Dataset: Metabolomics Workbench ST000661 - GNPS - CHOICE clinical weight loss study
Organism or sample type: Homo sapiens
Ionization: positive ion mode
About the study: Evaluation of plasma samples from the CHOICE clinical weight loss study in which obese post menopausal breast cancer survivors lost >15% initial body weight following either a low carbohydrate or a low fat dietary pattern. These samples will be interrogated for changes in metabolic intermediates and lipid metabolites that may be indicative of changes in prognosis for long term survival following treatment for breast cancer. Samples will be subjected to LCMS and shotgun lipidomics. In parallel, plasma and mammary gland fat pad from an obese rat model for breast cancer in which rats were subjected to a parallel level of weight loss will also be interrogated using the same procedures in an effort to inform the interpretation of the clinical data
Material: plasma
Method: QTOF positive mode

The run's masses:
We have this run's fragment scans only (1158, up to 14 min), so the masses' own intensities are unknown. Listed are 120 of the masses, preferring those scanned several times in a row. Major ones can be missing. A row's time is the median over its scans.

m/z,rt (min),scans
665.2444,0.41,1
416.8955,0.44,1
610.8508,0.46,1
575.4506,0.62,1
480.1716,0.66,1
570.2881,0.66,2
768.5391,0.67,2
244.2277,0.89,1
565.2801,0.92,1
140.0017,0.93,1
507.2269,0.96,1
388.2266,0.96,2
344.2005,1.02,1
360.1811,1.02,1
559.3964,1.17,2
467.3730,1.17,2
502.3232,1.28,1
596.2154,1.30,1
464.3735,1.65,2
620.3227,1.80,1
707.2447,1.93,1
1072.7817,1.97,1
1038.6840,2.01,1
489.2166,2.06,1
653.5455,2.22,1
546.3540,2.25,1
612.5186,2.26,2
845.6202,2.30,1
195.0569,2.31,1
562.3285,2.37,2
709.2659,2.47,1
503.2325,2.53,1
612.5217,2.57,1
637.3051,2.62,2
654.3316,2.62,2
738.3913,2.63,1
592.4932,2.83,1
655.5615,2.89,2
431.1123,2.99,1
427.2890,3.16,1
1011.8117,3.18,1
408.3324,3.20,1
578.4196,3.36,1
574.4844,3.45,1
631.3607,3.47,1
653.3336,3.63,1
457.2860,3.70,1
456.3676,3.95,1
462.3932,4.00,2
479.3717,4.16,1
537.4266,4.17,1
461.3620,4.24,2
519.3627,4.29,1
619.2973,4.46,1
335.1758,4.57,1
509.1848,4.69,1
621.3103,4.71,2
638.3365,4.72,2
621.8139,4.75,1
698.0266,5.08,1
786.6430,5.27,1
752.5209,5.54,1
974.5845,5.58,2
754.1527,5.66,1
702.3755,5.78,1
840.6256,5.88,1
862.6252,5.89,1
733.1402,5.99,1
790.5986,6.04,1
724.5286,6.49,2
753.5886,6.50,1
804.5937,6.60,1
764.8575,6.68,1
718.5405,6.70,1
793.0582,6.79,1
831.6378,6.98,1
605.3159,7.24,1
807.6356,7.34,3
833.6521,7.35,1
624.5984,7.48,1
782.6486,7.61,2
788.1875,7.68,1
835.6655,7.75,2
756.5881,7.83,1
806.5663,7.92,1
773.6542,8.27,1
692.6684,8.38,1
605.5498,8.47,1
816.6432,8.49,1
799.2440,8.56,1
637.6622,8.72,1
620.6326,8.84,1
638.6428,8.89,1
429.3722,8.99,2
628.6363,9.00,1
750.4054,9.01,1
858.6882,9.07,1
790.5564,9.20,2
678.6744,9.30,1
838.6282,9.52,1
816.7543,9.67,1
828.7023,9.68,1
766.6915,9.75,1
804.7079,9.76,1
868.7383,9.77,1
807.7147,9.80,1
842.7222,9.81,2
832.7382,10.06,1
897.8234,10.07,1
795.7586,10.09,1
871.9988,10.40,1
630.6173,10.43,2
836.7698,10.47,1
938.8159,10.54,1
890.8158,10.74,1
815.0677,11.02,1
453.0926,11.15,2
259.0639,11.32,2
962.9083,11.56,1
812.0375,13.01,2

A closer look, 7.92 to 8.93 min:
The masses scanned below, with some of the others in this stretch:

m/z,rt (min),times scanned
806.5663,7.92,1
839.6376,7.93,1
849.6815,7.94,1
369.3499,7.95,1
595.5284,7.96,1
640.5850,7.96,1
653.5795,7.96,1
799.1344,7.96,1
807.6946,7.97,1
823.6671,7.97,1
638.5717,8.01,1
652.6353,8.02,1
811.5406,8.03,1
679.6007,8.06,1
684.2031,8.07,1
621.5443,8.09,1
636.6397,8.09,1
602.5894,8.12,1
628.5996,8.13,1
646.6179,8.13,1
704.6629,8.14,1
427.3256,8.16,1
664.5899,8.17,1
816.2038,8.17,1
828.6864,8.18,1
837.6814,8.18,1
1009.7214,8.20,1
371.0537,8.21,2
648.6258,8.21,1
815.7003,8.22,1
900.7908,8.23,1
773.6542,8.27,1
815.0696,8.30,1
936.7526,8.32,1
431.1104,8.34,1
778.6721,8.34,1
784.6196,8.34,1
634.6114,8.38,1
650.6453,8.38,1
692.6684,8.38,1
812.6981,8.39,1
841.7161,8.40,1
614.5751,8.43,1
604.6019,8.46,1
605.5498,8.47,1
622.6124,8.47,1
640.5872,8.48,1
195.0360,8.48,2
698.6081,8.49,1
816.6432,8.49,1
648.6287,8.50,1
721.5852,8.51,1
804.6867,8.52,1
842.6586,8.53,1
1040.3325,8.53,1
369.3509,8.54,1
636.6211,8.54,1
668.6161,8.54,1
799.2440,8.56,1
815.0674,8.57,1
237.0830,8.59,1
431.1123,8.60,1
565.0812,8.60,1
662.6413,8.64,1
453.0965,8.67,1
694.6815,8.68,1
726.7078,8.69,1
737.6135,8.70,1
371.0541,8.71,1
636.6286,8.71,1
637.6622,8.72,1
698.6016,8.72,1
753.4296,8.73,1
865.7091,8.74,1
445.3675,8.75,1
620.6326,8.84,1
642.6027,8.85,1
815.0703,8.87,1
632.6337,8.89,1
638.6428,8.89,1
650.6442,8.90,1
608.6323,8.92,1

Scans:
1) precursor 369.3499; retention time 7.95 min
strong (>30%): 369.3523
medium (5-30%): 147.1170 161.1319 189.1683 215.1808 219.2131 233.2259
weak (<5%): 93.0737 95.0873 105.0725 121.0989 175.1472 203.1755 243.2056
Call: Composition C27H45+; not identified further. This scan alone may not settle the call.

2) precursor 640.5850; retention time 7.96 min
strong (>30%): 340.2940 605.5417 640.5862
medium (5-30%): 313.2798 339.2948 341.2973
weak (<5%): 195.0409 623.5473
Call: Tentative composition C39H78NO5+. This scan alone may not settle the call.

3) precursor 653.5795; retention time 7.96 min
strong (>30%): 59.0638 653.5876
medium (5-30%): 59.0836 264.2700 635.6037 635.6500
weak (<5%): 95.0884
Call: Tentative composition C39H77N2O5+. Another ion of the same compound would help confirm this.

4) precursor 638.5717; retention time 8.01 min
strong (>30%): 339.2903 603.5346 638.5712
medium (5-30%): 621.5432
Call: Level 3: DG 18:1_18:1 | C39H72O5 | [M+NH4]+.

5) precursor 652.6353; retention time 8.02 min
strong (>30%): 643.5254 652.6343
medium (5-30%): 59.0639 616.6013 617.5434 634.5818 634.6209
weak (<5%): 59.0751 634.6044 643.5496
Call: Reads as inorganic or metal-containing ion. Confidence 0.80.

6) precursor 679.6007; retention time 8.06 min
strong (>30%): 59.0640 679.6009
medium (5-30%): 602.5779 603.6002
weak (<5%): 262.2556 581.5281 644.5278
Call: Tentative composition C41H79N2O5+. Another ion of the same compound would help confirm this.

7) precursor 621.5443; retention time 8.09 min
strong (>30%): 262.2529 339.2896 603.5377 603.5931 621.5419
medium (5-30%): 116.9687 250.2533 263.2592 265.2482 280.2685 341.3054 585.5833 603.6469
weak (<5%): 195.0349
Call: Appears at about the same time as scan 4, and the two masses fit one molecule, C39H72O5, as [M+NH4]+ there and [M+H]+ here. That would make the ion C39H73O5+.

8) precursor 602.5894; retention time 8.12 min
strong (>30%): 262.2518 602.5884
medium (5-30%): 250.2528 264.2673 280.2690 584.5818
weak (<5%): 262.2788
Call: Neutral losses: H2O to 584.5818. A weak lead: Cer 40:2;O2, C40H77NO3, [M+H-H2O]+. Confidence 0.62.

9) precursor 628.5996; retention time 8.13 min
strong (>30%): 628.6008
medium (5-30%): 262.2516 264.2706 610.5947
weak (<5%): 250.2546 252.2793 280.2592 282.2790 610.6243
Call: Composition C42H78NO2+; not identified further. Confidence 0.99.

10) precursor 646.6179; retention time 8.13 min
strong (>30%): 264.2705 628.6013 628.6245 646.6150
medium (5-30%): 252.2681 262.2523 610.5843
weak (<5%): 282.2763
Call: C42H80NO3+; most likely C42H79NO3 as [M+H]+. No structure assigned. This scan alone may not settle the call. Confidence 0.70.

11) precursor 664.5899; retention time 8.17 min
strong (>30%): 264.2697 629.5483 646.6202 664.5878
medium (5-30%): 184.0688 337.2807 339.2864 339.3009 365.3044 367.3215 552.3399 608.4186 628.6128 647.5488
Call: Composition C41H78NO5+; not identified further. Confidence 0.91. Likely class: Glycerolipids. This scan alone may not settle the call.

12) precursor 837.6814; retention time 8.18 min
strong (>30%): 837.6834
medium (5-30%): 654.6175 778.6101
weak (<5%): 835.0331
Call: Neutral losses: C3H9N to 778.6101. C47H95N2NaO6P+; most likely C47H95N2O6P as [M+Na]+. No structure assigned. Confidence 0.90.

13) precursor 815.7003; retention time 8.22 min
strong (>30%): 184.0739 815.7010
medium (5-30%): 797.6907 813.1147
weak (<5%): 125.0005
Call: Appears at about the same time as scan 12, and the two masses fit one molecule, C47H95N2O6P, as [M+Na]+ there and [M+H]+ here. Lipid: SM 42:1;O2 (C47H95N2O6P, [M+H]+).

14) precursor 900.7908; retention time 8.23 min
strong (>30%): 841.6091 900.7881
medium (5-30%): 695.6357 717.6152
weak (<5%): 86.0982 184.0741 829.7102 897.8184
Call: Tentative composition C57H104NO6+. The selected precursor is its M+2 isotope peak.

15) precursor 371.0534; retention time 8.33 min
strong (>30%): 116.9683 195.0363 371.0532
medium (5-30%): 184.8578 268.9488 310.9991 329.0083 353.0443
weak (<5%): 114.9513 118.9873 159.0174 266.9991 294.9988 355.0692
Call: Reads as metal adduct ion. Confidence 0.78.

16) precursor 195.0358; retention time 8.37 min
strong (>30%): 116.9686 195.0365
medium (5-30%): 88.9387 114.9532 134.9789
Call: Reads as inorganic or metal-containing ion. Confidence 0.80.

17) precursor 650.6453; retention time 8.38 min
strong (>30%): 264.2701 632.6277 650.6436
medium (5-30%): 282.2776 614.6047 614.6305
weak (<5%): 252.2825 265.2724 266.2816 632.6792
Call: Level 3: Cer 18:1;O2/24:0 | C42H83NO3 | [M+H]+. Double-bond positions are not determined.

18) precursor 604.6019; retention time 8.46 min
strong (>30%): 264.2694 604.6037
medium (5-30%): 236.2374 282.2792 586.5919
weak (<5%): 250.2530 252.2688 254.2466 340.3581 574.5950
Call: Composition C40H78NO2+; not identified further. Confidence 1.00. Likely class: Sphingolipids.

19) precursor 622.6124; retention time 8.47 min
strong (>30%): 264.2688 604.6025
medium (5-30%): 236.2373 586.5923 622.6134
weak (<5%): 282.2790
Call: [M+H]+ of Cer 40:1;O2, C40H79NO3 (rule-based lipid annotation).

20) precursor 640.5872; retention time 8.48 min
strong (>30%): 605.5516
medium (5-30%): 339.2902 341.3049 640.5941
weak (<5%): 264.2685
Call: Level 3: DG 18:0_18:1 | C39H74O5 | [M+NH4]+.

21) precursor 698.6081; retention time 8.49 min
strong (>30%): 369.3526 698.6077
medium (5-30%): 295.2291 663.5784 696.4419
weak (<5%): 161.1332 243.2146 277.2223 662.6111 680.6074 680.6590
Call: Tentative composition C45H80NO4+. This scan alone may not settle the call. Confidence 0.73.

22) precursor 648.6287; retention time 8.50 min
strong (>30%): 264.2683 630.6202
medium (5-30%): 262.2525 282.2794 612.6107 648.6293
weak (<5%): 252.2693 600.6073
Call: Lipid: Cer 42:2;O2 (C42H81NO3, [M+H]+).

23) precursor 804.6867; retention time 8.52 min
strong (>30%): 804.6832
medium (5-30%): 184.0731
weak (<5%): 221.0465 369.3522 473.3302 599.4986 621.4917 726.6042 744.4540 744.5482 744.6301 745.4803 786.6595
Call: [M+H]+ of PC O-38:0, C46H94NO7P (rule-based lipid annotation).

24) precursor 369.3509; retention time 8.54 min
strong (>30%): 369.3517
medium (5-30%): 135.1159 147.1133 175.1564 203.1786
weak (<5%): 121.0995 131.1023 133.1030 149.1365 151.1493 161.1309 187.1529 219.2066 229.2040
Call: Tentative composition C27H45+.

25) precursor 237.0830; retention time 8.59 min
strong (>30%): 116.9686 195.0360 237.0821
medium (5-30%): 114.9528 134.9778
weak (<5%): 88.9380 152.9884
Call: Reads as inorganic or metal-containing ion. Confidence 0.93.

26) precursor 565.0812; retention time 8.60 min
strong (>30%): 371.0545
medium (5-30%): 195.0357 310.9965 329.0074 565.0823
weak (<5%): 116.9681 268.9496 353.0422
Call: Formula candidates: C27H22N2O8PS+ 0.09. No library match.

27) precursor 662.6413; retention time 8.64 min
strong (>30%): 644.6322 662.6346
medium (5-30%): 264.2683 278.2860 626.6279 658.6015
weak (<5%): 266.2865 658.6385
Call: Neutral losses: H2O to 644.6322. A weak lead: Cer 43:2;O2, C43H83NO3, [M+H]+. Confidence 0.59.

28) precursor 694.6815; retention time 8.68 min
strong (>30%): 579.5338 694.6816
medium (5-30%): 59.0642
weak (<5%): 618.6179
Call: Reads as inorganic or metal-containing ion. Confidence 0.80.

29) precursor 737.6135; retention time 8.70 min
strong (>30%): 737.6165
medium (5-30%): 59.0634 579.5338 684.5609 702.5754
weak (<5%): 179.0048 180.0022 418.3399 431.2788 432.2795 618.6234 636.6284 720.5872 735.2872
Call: Neutral losses: NH3 to 720.5872, H2O + NH3 to 702.5754. No confident formula. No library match.

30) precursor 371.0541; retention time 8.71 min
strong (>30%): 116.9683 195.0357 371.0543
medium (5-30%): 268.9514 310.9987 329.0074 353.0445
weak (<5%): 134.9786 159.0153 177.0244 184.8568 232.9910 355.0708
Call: Reads as metal adduct ion. Confidence 0.78.

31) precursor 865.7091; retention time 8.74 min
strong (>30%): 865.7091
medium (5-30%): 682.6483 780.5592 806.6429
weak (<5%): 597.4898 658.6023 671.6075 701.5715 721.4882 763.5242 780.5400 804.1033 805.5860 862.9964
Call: Probably SM 44:1;O2, C49H99N2O6P, as [M+Na]+. Confidence 0.86.

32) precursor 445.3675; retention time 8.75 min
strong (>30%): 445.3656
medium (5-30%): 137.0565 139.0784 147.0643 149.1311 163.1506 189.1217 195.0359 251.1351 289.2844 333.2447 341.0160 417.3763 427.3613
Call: Tentative composition C29H49O3+. This scan alone may not settle the call.

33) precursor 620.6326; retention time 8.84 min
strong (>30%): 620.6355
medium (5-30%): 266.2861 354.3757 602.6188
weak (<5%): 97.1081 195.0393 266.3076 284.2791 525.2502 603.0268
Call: Composition C41H82NO2+; not identified further. This scan alone may not settle the call.

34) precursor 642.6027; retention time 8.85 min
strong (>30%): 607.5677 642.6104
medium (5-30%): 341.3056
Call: Neutral losses: H2O + NH3 to 607.5677. Tentative composition C39H80NO5+.

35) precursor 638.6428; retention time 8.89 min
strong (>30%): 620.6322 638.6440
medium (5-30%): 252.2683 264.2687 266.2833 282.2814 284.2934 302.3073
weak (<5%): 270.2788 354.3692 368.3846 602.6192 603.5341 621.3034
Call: Neutral losses: H2O to 620.6322. C41H84NO3+; most likely C41H83NO3 as [M+H]+. No structure assigned. Confidence 0.75.

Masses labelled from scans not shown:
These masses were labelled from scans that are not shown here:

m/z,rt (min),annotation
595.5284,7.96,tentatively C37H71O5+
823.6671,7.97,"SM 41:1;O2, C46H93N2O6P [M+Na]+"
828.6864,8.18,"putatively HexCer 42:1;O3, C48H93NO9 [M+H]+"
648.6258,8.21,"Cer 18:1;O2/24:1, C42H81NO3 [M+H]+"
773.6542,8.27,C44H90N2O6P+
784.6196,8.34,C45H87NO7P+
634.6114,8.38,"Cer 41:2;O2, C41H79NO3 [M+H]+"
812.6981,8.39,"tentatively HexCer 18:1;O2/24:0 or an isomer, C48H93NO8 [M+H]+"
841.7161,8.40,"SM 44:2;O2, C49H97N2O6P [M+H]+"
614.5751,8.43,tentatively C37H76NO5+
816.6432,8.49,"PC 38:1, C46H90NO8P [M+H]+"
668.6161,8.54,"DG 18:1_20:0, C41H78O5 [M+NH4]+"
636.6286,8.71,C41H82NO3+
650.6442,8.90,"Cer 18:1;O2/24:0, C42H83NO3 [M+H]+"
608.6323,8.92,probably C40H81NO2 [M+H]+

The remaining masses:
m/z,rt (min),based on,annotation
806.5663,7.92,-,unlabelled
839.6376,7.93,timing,probably [M+K]+ of the molecule that gives 823.6671 (SM 41:1;O2)
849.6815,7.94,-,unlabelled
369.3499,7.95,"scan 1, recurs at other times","probably C27H45+ (perhaps background, or a peak's tail)"
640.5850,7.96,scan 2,tentatively C39H78NO5+
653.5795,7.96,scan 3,tentatively C39H77N2O5+
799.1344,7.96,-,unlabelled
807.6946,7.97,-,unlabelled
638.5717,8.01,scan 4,"DG 18:1_18:1, C39H72O5 [M+NH4]+"
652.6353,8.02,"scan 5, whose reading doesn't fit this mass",unlabelled
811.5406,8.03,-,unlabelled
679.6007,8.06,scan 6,tentatively C41H79N2O5+
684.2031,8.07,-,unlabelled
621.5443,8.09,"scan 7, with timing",probably [M+H]+ of the molecule that gives 638.5717 (DG 18:1_18:1)
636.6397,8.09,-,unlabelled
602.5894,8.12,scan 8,"tentatively Cer 40:2;O2, C40H77NO3 [M+H-H2O]+"
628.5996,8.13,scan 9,C42H78NO2+
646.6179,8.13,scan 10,probably C42H79NO3 [M+H]+
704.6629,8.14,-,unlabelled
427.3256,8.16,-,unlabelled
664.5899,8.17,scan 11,probably C41H78NO5+
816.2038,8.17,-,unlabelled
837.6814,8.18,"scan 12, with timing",probably [M+Na]+ of the molecule that gives 815.7003 (SM 42:1;O2)
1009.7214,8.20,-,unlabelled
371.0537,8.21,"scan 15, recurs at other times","probably a metal adduct ion (perhaps background, or a peak's tail)"
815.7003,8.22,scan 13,"SM 42:1;O2, C47H95N2O6P [M+H]+"
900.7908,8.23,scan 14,perhaps an isotope peak of C57H104NO6+
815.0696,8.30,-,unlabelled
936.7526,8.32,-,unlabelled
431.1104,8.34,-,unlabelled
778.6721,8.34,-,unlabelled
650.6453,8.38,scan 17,"Cer 18:1;O2/24:0, C42H83NO3 [M+H]+"
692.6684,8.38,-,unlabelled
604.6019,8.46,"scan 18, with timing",probably [M+H-H2O]+ of the molecule that gives 622.6124 (Cer 40:1;O2)
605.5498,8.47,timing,probably [M+H-H2O]+ of the molecule that gives 640.5872 (DG 18:0_18:1)
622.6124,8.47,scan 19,"Cer 40:1;O2, C40H79NO3 [M+H]+"
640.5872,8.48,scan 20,"DG 18:0_18:1, C39H74O5 [M+NH4]+"
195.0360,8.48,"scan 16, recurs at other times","probably an inorganic or metal-containing ion (perhaps background, or a peak's tail)"
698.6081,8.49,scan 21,tentatively C45H80NO4+
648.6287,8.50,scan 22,"Cer 42:2;O2, C42H81NO3 [M+H]+"
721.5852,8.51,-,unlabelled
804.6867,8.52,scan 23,"PC O-38:0, C46H94NO7P [M+H]+"
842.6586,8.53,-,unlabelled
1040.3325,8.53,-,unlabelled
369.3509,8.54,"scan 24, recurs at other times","tentatively C27H45+ (perhaps background, or a peak's tail)"
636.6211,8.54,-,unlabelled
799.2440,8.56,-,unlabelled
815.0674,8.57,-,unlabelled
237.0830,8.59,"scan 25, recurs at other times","probably an inorganic or metal-containing ion (perhaps background, or a peak's tail)"
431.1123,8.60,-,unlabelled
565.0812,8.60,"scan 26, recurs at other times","unlabelled (perhaps background, or a peak's tail)"
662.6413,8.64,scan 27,"tentatively Cer 43:2;O2, C43H83NO3 [M+H]+"
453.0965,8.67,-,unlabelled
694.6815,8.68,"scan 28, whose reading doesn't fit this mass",unlabelled
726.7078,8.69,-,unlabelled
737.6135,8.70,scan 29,unlabelled
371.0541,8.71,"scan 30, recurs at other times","probably a metal adduct ion (perhaps background, or a peak's tail)"
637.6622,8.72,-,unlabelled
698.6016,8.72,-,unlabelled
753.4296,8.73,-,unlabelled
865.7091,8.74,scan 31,"likely SM 44:1;O2, C49H99N2O6P [M+Na]+"
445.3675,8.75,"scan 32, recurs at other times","tentatively C29H49O3+ (perhaps background, or a peak's tail)"
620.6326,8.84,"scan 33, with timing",probably [M+H-H2O]+ of the molecule that gives 638.6428 (C41H83NO3)
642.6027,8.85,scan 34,tentatively C39H80NO5+
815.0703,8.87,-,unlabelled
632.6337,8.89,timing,probably [M+H-H2O]+ of the molecule that gives 650.6442 (Cer 18:1;O2/24:0)
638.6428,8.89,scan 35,probably C41H83NO3 [M+H]+

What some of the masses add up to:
- At 7.97 min, 2 masses probably come from one molecule, SM 41:1;O2 (C46H93N2O6P): 823.6671 [M+Na]+ and 839.6376 [M+K]+.
- At 8.01 min, 2 masses probably come from one molecule, DG 18:1_18:1 (C39H72O5): 638.5717 [M+NH4]+ and 621.5443 [M+H]+.
- At 8.22 min, 2 masses probably come from one molecule, SM 42:1;O2 (C47H95N2O6P): 815.7003 [M+H]+ and 837.6814 [M+Na]+.
- At 8.47 min, 2 masses probably come from one molecule, Cer 40:1;O2 (C40H79NO3): 622.6124 [M+H]+ and 604.6019 [M+H-H2O]+.
- At 8.48 min, 2 masses probably come from one molecule, DG 18:0_18:1 (C39H74O5): 640.5872 [M+NH4]+ and 605.5498 [M+H-H2O]+.
- At 8.89 min, 2 masses probably come from one molecule, C41H83NO3: 638.6428 [M+H]+ and 620.6326 [M+H-H2O]+.
- At 8.90 min, 2 masses probably come from one molecule, Cer 18:1;O2/24:0 (C42H83NO3): 650.6442 [M+H]+ and 632.6337 [M+H-H2O]+.